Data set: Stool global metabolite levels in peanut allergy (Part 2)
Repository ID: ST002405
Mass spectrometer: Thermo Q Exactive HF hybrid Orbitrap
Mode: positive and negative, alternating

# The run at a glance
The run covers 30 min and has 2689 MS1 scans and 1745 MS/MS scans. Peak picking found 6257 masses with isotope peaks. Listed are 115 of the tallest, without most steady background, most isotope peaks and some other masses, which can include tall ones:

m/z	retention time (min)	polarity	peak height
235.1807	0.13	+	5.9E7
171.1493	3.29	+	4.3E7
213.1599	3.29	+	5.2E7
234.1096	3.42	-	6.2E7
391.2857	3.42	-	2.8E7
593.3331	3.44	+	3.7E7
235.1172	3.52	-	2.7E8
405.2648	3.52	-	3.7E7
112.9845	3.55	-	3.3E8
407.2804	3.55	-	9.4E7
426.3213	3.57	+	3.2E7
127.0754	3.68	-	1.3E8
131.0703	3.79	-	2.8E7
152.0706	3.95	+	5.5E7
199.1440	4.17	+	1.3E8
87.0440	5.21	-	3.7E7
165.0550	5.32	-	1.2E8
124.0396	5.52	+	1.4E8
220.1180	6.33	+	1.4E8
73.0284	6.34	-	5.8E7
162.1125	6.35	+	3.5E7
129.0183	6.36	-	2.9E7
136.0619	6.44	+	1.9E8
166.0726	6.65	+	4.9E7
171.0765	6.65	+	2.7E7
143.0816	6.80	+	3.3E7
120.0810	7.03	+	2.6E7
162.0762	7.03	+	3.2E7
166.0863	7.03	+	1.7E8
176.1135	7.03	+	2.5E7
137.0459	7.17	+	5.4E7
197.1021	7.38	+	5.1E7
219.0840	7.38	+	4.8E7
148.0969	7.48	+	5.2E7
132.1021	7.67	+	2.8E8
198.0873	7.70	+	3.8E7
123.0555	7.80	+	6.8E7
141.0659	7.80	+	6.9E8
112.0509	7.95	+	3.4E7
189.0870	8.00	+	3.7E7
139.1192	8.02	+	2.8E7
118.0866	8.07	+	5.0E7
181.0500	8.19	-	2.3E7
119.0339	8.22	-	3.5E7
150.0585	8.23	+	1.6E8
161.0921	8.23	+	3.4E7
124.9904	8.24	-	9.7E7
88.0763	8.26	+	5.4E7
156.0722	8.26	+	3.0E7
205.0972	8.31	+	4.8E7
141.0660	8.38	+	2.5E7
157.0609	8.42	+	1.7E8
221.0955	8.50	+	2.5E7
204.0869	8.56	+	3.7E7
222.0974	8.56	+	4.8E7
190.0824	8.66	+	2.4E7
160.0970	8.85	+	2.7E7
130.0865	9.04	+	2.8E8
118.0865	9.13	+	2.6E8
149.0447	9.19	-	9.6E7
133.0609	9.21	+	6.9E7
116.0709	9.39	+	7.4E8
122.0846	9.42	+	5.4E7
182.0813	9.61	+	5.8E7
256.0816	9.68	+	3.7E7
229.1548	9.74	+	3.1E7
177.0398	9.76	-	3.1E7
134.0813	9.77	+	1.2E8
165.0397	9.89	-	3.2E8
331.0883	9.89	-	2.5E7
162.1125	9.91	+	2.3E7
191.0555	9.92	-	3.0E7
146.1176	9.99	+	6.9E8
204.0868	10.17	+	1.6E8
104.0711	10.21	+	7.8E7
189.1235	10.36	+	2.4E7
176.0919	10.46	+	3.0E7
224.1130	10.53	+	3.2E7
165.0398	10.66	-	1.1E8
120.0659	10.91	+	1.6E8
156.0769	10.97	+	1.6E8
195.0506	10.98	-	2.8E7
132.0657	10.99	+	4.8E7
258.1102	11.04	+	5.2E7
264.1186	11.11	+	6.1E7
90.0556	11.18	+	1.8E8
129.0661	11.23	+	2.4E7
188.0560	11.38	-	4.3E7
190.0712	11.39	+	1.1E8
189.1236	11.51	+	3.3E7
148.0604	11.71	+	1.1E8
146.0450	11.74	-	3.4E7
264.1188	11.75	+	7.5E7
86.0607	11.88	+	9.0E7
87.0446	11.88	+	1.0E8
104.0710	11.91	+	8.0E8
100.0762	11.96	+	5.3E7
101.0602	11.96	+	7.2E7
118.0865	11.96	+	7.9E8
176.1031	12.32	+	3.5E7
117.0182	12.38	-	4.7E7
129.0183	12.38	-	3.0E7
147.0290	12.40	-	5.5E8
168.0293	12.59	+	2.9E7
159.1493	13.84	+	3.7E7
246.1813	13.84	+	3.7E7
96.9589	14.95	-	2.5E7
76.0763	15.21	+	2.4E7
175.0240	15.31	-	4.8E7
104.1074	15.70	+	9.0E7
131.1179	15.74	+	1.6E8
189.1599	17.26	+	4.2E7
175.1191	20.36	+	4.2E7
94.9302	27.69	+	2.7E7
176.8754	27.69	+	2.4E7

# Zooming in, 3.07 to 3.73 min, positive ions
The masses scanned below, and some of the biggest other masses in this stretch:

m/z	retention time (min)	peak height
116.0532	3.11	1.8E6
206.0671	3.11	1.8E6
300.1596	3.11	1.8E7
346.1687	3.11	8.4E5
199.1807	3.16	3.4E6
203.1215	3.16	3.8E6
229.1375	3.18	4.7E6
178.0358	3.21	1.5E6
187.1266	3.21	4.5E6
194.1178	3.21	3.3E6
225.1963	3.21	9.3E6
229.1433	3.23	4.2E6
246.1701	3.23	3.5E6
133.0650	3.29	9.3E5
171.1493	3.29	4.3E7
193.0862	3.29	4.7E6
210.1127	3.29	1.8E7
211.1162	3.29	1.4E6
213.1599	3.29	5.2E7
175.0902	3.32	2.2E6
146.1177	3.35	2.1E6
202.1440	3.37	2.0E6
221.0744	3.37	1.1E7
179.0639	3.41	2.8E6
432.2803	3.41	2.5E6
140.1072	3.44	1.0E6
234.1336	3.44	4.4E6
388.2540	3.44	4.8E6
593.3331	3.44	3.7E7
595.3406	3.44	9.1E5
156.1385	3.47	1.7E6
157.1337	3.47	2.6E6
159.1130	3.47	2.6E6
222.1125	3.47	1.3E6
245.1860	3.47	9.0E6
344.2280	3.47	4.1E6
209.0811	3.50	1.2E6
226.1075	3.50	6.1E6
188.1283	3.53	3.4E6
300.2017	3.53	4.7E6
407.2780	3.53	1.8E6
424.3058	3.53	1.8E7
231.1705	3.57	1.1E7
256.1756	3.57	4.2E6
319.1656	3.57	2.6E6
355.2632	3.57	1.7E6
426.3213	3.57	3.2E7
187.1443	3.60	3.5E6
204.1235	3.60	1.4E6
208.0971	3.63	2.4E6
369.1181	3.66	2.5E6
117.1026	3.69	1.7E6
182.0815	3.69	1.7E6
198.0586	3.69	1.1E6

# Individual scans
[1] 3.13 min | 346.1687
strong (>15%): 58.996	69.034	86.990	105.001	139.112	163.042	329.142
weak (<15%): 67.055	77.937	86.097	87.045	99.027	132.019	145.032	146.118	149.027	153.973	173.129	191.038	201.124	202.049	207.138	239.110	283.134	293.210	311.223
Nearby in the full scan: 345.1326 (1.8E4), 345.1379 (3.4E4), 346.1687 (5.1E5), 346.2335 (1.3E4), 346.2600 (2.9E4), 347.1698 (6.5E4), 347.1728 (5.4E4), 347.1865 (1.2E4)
Neutral losses: NH3 to 329.142. Formula candidates: C16H28NO5S+ 0.77. Assuming C16H28NO5S+: assigned product ions: 329.142 C16H25O5S+, 207.138 C13H19O2+, 191.038 C7H11O4S+, 163.042 C6H11O3S+, 145.032 C6H9O2S+, 139.112 C9H15O+, 105.001 C3H5O2S+, 87.045 C4H7O2+, 86.990 C3H3OS+, 69.034 C4H5O+, 58.996 C2H3S+. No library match.

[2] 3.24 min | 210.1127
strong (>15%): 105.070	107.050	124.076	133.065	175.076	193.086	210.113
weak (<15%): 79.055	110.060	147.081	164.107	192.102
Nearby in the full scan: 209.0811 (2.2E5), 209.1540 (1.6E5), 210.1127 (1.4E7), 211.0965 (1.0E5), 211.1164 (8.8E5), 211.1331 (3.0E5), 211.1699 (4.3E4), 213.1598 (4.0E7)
Ion formula C11H16NO3+; adduct and structure open.
Peak formulas, by exact mass:
210.113 C11H16NO3+ (precursor)
193.086 C11H13O3+ loss of NH3
192.102 C11H14NO2+ loss of H2O
175.076 C11H11O2+ loss of H2O + NH3
147.081 C10H11O+ loss of CH5NO2
133.065 C9H9O+ loss of C2H7NO2
124.076 C7H10NO+ loss of C4H6O2
107.050 C7H7O+
105.070 C8H9+

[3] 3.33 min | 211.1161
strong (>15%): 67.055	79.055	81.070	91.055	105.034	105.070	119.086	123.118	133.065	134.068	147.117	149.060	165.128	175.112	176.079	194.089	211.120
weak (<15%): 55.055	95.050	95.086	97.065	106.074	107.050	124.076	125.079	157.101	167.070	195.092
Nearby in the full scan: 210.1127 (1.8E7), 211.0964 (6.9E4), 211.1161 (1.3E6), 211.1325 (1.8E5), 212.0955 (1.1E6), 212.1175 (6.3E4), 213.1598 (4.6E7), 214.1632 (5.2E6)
Ion formula C11H16NO3+; adduct and structure open. The selected precursor is its M+1 isotope peak.

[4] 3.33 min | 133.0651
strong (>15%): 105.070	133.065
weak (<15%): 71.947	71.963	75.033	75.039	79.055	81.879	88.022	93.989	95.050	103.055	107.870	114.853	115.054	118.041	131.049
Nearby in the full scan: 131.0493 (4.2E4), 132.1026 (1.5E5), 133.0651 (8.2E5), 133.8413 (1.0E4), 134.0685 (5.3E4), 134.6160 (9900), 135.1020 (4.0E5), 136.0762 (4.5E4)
Elutes with scan 2, which has this ion among its fragments, so it may be a piece formed before the scan. From this scan alone: Ion formula C9H9O+; adduct and structure open.
Peak formulas, by exact mass:
133.065 C9H9O+ (precursor)
105.070 C8H9+ loss of CO
103.055 C8H7+ loss of CH2O
79.055 C6H7+ loss of C3H2O
Chance of each structure for C9H8O [M+H]+:
6-methyl-1-benzofuran, Cc1ccc2ccoc2c1: 0.04
4-Methylbenzofuran, Cc1cccc2occc12: 0.03
5-methyl-1-benzofuran, Cc1ccc2occc2c1: 0.03
other: 0.90

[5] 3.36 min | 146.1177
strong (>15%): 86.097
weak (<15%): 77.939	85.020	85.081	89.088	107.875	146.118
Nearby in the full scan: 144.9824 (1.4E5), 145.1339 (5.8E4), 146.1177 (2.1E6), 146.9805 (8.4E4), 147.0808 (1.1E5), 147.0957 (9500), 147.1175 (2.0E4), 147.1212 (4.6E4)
Ion formula C7H16NO2+; adduct and structure open. Class: Carboxylic acids and derivatives.
Peak formulas, by exact mass:
146.118 C7H16NO2+ (precursor)
86.097 C5H12N+ loss of C2H4O2

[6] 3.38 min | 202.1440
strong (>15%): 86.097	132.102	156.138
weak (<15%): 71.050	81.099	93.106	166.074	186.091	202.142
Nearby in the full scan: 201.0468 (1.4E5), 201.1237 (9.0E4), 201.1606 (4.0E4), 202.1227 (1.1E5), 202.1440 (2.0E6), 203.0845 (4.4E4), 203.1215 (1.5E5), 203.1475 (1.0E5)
Ion C10H20NO3+, likely [M+H]+ of C10H19NO3; structure open. Class: Carboxylic acids and derivatives.
Peak formulas, by exact mass:
202.142 C10H20NO3+ (precursor)
156.138 C9H18NO+ loss of CH2O2
132.102 C6H14NO2+ loss of C4H6O
86.097 C5H12N+
71.050 C4H7O+

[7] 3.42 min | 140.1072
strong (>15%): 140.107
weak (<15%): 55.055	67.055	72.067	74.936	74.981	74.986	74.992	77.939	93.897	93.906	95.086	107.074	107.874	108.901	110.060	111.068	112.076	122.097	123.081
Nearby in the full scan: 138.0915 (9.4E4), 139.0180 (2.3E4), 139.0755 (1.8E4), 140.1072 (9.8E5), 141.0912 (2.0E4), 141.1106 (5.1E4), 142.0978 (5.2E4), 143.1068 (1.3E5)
Ion formula C8H14NO+; adduct and structure open.
Peak formulas, by exact mass:
140.107 C8H14NO+ (precursor)
123.081 C8H11O+ loss of NH3
122.097 C8H12N+ loss of H2O
112.076 C6H10NO+ loss of C2H4
110.060 C6H8NO+ loss of C2H6
107.074 C7H9N+•
95.086 C7H11+ loss of CH3NO
67.055 C5H7+ loss of C3H7NO
55.055 C4H7+ loss of C4H7NO

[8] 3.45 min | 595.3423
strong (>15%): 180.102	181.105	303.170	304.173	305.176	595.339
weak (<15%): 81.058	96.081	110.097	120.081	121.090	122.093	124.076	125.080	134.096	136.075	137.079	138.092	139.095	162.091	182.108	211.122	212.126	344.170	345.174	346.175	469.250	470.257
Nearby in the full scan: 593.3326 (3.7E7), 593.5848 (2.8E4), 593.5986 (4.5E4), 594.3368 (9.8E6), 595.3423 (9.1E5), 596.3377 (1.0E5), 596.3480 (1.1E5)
By mass alone: 138.092 C8H12NO+, 134.096 C9H12N+, 124.076 C7H10NO+, 120.081 C8H10N+, 110.097 C7H12N+, 96.081 C6H10N+. Often a marker: 120.081 (phenylalanine immonium); isomers are possible. No confident formula. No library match.

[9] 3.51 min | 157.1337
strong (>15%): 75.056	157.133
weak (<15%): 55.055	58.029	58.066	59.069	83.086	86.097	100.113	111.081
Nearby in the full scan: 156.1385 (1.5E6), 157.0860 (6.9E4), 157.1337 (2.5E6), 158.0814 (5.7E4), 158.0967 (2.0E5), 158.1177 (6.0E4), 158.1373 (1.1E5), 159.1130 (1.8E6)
Ion C8H17N2O+, likely [M+H]+ of C8H16N2O; structure open.
Peak formulas, by exact mass:
157.133 C8H17N2O+ (precursor)
111.081 C7H11O+ loss of CH6N2
100.113 C6H14N+ loss of C2H3NO
83.086 C6H11+ loss of C2H6N2O
75.056 C2H7N2O+ loss of C6H10
58.066 C3H8N+ loss of C5H9NO
58.029 C2H4NO+ loss of C6H13N
55.055 C4H7+
Chance of each structure for C8H16N2O [M+H]+:
1-cyclohexyl-3-methylurea, CNC(=O)NC1CCCCC1: 0.36
other: 0.64

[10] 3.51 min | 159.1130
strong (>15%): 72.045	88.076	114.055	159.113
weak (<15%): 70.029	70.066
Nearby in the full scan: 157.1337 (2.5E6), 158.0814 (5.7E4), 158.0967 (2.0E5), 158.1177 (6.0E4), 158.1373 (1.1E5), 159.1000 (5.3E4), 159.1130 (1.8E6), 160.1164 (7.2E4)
Ion formula C7H15N2O2+; adduct and structure open.
Peak formulas, by exact mass:
159.113 C7H15N2O2+ (precursor)
114.055 C5H8NO2+ loss of C2H7N
88.076 C4H10NO+ loss of C3H5NO
72.045 C3H6NO+ loss of C4H9NO
70.066 C4H8N+ loss of C3H7NO2
70.029 C3H4NO+ loss of C4H11NO

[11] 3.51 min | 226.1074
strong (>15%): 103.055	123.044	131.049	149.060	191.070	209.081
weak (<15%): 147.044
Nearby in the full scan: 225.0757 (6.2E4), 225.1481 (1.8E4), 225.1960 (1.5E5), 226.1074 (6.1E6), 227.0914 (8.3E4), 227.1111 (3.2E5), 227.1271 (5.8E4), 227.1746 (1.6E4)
Ion formula C11H16NO4+; adduct and structure open.
Peak formulas, by exact mass:
209.081 C11H13O4+ loss of NH3
191.070 C11H11O3+ loss of H2O + NH3
149.060 C9H9O2+ loss of C2H7NO2
147.044 C9H7O2+
131.049 C9H7O+
123.044 C7H7O2+
103.055 C8H7+

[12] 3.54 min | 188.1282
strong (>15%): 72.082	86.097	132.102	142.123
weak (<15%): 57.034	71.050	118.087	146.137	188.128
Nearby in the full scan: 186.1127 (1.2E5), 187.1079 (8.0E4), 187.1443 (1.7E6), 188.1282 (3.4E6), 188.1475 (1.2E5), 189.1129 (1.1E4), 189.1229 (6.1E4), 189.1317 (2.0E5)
Ion C9H18NO3+, likely [M+H]+ of C9H17NO3; structure open. Class: Carboxylic acids and derivatives.
Peak formulas, by exact mass:
188.128 C9H18NO3+ (precursor)
142.123 C8H16NO+ loss of CH2O2
132.102 C6H14NO2+ loss of C3H4O
118.087 C5H12NO2+ loss of C4H6O
86.097 C5H12N+
72.082 C4H10N+
71.050 C4H7O+
57.034 C3H5O+

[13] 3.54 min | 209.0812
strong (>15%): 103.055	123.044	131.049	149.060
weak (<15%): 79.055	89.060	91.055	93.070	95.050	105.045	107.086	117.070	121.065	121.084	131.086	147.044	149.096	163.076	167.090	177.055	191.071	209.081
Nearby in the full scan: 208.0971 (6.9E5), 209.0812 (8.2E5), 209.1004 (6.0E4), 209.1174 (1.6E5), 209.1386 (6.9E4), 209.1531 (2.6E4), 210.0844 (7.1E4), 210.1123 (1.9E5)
Elutes with scan 11, which has this ion among its fragments, so it may be a piece formed before the scan. Going by this scan only: Ion formula C11H13O4+; adduct and structure open.
Peak formulas, by exact mass:
209.081 C11H13O4+ (precursor)
191.071 C11H11O3+ loss of H2O
177.055 C10H9O3+ loss of CH4O
149.060 C9H9O2+ loss of C2H4O2
147.044 C9H7O2+ loss of C2H6O2
131.086 C10H11+ loss of CH2O4
131.049 C9H7O+ loss of C2H6O3
123.044 C7H7O2+ loss of C4H6O2
121.065 C8H9O+ loss of C3H4O3
103.055 C8H7+
93.070 C7H9+
91.055 C7H7+
89.060 C4H9O2+

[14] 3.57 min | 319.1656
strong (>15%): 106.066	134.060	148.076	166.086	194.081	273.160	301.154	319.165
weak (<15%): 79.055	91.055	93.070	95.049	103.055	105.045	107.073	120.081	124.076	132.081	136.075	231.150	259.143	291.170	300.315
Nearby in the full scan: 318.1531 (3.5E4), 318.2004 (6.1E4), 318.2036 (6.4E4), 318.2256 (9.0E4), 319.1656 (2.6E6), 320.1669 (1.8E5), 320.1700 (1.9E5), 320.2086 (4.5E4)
Ion C17H23N2O4+, likely [M+H]+ of C17H22N2O4; structure open.
Peak formulas, by exact mass:
319.165 C17H23N2O4+ (precursor)
301.154 C17H21N2O3+ loss of H2O
291.170 C16H23N2O3+ loss of CO
273.160 C16H21N2O2+ loss of CH2O2
259.143 C15H19N2O2+ loss of C2H4O2
194.081 C10H12NO3+
166.086 C9H12NO2+
148.076 C9H10NO+
134.060 C8H8NO+
132.081 C9H10N+
124.076 C7H10NO+
120.081 C8H10N+
106.066 C7H8N+
95.049 C6H7O+
93.070 C7H9+
91.055 C7H7+
79.055 C6H7+

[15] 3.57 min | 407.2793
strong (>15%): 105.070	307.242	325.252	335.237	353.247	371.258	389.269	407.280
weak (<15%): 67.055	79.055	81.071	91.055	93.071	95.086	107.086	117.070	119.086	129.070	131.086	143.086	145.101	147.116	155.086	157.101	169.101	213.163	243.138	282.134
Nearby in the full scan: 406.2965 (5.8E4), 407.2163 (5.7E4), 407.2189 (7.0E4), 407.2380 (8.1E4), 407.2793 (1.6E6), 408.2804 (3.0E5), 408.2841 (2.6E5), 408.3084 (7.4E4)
Level 3: C24H38O5 | [M+H]+ | 3-alpha-7-beta-12-keto or isomer | C1(O)CCC2(C)C(C1)CC(O)C1C2CC(=O)C2(C)C(C(C)CCC(=O)O)CCC12. Compound class: Lipids and lipid-like molecules > Steroids and steroid derivatives.
Peak formulas, by exact mass:
407.280 C24H39O5+ (precursor)
389.269 C24H37O4+ loss of H2O
371.258 C24H35O3+ loss of 2 H2O
353.247 C24H33O2+ loss of 3 H2O
335.237 C24H31O+
325.252 C23H33O+
307.242 C23H31+
213.163 C16H21+
169.101 C13H13+
157.101 C12H13+
147.116 C11H15+
145.101 C11H13+
143.086 C11H11+
131.086 C10H11+
119.086 C9H11+
117.070 C9H9+
107.086 C8H11+
105.070 C8H9+
95.086 C7H11+
93.071 C7H9+
91.055 C7H7+
81.071 C6H9+

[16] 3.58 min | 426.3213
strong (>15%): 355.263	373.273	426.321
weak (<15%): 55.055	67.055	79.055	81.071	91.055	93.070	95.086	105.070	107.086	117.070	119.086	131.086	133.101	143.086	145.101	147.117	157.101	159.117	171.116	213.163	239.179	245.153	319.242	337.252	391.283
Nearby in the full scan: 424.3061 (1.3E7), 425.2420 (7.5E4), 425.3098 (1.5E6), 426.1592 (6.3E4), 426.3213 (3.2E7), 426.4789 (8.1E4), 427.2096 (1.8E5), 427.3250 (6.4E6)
[M+NH4]+ of cholic acid (C24H40O5); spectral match. CC(CCC(=O)O)C1CCC2C3C(O)CC4CC(O)CCC4(C)C3CC(O)C12C. Class: Steroids and steroid derivatives.
Peak formulas, by exact mass:
426.321 C24H44NO5+ (precursor)
373.273 C24H37O3+ loss of 2 H2O + NH3
355.263 C24H35O2+
337.252 C24H33O+
213.163 C16H21+
171.116 C13H15+
159.117 C12H15+
157.101 C12H13+
147.117 C11H15+
145.101 C11H13+
143.086 C11H11+
133.101 C10H13+
131.086 C10H11+
119.086 C9H11+
107.086 C8H11+
105.070 C8H9+
95.086 C7H11+
93.070 C7H9+
91.055 C7H7+
81.071 C6H9+
79.055 C6H7+
67.055 C5H7+
55.055 C4H7+

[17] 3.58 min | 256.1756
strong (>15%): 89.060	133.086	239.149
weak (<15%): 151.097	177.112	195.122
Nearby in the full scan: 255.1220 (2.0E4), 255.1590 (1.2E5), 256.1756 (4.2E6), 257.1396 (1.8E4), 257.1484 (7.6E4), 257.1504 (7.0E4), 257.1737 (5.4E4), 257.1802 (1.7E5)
C10H22O6, seen as [M+NH4]+; assigned to pentaethylene glycol, OCCOCCOCCOCCOCCO. Class: Organooxygen compounds.
Peak formulas, by exact mass:
239.149 C10H23O6+ loss of NH3
177.112 C8H17O4+ from *CCOCCOCCOCCO
151.097 C6H15O4+ from *OCCOCCOCCO
133.086 C6H13O3+ from *CCOCCOCCO
89.060 C4H9O2+ from *CCOCCO
Chance of each structure for C10H22O6 [M+NH4]+:
pentaethylene glycol, OCCOCCOCCOCCOCCO: 0.91
other: 0.09

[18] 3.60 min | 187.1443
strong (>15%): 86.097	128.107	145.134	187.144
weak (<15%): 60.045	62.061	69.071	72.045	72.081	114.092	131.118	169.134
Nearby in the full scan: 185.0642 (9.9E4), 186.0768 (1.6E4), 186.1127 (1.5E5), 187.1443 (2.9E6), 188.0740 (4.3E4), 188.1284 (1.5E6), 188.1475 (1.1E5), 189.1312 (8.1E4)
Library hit: N-(5-acetamidopentyl)acetamide; C9H18N2O2; [M+H]+; CC(=O)NCCCCCNC(C)=O. (Organic acids and derivatives > Carboxylic acids and derivatives).
Peak formulas, by exact mass:
187.144 C9H19N2O2+ (precursor)
169.134 C9H17N2O+ loss of H2O
145.134 C7H17N2O+ loss of C2H2O
131.118 C6H15N2O+ loss of C3H4O
128.107 C7H14NO+ from *CCCCCNC(C)=O
114.092 C6H12NO+ from *CCCCNC(C)=O
86.097 C5H12N+
72.081 C4H10N+
72.045 C3H6NO+
69.071 C5H9+
60.045 C2H6NO+

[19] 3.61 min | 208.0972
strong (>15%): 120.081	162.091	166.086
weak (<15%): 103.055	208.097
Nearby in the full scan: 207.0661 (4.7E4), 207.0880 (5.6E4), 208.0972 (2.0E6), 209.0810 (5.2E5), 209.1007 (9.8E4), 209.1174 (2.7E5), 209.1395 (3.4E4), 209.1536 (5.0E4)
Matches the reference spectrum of N-acetylphenylalanine. Formula C11H13NO3, ion [M+H]+, structure CC(=O)NC(Cc1ccccc1)C(=O)O. (Organic acids and derivatives > Carboxylic acids and derivatives).
Peak formulas, by exact mass:
208.097 C11H14NO3+ (precursor)
166.086 C9H12NO2+ loss of C2H2O
162.091 C10H12NO+ loss of CH2O2
120.081 C8H10N+ phenylalanine immonium
103.055 C8H7+

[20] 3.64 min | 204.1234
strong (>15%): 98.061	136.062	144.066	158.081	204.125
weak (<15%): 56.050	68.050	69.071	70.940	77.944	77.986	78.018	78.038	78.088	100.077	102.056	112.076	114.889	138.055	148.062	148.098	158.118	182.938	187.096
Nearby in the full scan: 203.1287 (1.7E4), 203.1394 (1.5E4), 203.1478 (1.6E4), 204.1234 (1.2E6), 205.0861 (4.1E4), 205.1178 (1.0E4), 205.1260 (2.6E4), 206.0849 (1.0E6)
Ion formula C9H18NO4+; adduct and structure open.
Peak formulas, by exact mass:
204.125 C9H18NO4+ (precursor)
158.081 C7H12NO3+ loss of C2H6O
144.066 C6H10NO3+ loss of C3H8O
136.062 C4H10NO4+ loss of C5H8
112.076 C6H10NO+ loss of C3H8O3
102.056 C4H8NO2+
98.061 C5H8NO+
68.050 C4H6N+

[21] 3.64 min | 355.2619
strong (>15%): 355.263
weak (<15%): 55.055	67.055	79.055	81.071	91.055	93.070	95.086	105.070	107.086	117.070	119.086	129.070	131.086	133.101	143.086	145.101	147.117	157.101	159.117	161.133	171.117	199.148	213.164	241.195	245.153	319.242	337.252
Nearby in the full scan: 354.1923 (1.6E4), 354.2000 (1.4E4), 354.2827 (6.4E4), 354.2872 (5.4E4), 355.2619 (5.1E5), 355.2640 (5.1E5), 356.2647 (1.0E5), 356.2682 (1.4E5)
Elutes with scan 16, whose fragments include this mass, so it may be a piece broken off in the ion source. From this scan alone: Ion formula C24H35O2+; adduct and structure open. Class: Steroids and steroid derivatives. Possibly formed in the source.
Peak formulas, by exact mass:
355.263 C24H35O2+ (precursor)
337.252 C24H33O+ loss of H2O
319.242 C24H31+ loss of 2 H2O
245.153 C16H21O2+
241.195 C18H25+
213.164 C16H21+
199.148 C15H19+
171.117 C13H15+
161.133 C12H17+
159.117 C12H15+
157.101 C12H13+
147.117 C11H15+
145.101 C11H13+
143.086 C11H11+
133.101 C10H13+
131.086 C10H11+
129.070 C10H9+
119.086 C9H11+
117.070 C9H9+
107.086 C8H11+
105.070 C8H9+
95.086 C7H11+
93.070 C7H9+
91.055 C7H7+
81.071 C6H9+
79.055 C6H7+
67.055 C5H7+
55.055 C4H7+

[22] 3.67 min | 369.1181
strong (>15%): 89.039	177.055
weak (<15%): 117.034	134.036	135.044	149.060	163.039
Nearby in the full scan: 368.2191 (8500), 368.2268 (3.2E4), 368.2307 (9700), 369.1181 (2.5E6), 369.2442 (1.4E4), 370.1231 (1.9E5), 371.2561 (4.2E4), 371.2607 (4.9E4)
Neutral formula C17H20O9 ([M+H]+); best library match 1,3,5-trihydroxy-4-[(E)-3-(3-hydroxy-4-methoxyphenyl)prop-2-enoyl]oxycyclohexane-1-carboxylic acid, SMILES OC1CC(O)(C(=O)O)CC(O)C1OC(=O)C=Cc1ccc(OC)c(O)c1. Class: Organooxygen compounds.
Peak formulas, by exact mass:
177.055 C10H9O3+ from *C(=O)C=Cc1ccc(OC)c(O)c1
163.039 C9H7O3+ caffeoyl acylium
149.060 C9H9O2+ from *C=Cc1ccc(OC)c(O)c1
135.044 C8H7O2+
117.034 C8H5O+
89.039 C7H5+

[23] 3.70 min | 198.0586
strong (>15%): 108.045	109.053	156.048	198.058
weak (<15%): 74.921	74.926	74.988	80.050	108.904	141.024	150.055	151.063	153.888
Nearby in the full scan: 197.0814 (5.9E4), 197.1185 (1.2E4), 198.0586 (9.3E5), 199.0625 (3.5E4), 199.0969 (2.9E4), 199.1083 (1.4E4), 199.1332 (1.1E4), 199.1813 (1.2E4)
Ion formula C9H12NO2S+; adduct and structure open.
Peak formulas, by exact mass:
198.058 C9H12NO2S+ (precursor)
156.048 C7H10NOS+ loss of C2H2O
150.055 C8H8NO2+ loss of CH4S
109.053 C6H7NO+•
108.045 C6H6NO+ loss of C3H6OS
80.050 C5H6N+

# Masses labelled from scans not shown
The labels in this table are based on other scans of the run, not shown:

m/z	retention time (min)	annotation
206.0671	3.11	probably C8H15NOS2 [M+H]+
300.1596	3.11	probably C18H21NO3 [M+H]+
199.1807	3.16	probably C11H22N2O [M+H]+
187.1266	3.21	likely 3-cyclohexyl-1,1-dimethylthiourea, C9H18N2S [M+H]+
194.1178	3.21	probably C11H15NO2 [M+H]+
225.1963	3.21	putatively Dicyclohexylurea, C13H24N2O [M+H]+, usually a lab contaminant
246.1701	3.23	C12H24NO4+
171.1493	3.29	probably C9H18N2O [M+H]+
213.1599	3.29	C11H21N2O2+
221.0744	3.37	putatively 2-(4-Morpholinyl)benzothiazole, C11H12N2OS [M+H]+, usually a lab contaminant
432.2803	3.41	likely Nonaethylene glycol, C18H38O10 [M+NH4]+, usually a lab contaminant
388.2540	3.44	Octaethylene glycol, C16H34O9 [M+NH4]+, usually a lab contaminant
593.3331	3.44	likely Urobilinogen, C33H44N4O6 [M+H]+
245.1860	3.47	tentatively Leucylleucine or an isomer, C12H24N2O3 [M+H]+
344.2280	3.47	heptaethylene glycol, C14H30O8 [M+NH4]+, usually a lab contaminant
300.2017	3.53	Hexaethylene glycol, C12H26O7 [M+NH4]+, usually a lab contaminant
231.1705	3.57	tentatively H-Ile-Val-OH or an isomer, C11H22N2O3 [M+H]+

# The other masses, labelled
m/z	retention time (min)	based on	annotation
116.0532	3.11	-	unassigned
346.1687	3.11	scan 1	unassigned
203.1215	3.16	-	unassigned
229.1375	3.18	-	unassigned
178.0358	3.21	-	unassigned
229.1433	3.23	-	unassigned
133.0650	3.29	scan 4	C9H9O+
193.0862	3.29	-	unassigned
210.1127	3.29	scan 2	C11H16NO3+
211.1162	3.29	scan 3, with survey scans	probably an isotope peak of 210.1127
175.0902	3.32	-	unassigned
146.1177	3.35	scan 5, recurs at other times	C7H16NO2+ (perhaps background, or a peak's tail)
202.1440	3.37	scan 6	probably C10H19NO3 [M+H]+
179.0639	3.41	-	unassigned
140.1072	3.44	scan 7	C8H14NO+
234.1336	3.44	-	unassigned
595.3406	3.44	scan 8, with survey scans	probably an isotope peak of 593.3331
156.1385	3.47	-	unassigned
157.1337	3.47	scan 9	probably C8H16N2O [M+H]+
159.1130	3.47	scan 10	C7H15N2O2+
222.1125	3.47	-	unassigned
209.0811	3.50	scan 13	C11H13O4+
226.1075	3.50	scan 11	C11H16NO4+
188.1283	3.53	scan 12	probably C9H17NO3 [M+H]+
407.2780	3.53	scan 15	tentatively 3-alpha-7-beta-12-keto or an isomer, C24H38O5 [M+H]+
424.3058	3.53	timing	probably [M+NH4]+ of the molecule that gives 407.2780 (tentatively 3-alpha-7-beta-12-keto or an isomer)
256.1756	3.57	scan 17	pentaethylene glycol, C10H22O6 [M+NH4]+, usually a lab contaminant
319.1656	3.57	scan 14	probably C17H22N2O4 [M+H]+
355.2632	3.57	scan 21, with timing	C24H35O2+, probably an in-source fragment of the molecule that gives 426.3213 (putatively cholic acid)
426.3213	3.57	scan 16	putatively cholic acid, C24H40O5 [M+NH4]+
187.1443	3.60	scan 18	putatively N-(5-acetamidopentyl)acetamide, C9H18N2O2 [M+H]+
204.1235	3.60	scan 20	C9H18NO4+
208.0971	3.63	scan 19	putatively N-acetylphenylalanine, C11H13NO3 [M+H]+
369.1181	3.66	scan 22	putatively 1,3,5-trihydroxy-4-[(E)-3-(3-hydroxy-4-methoxyphenyl)prop-2-enoyl]oxycyclohexane-1-carboxylic acid, C17H20O9 [M+H]+
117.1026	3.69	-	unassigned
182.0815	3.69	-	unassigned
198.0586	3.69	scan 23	C9H12NO2S+

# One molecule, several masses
- At 3.53 min, 2 masses probably come from one molecule, tentatively 3-alpha-7-beta-12-keto or an isomer (C24H38O5): 407.2780 [M+H]+ and 424.3058 [M+NH4]+.
- At 3.57 min, 2 masses probably come from one molecule, putatively cholic acid (C24H40O5): 426.3213 [M+NH4]+ and 355.2632 fragment.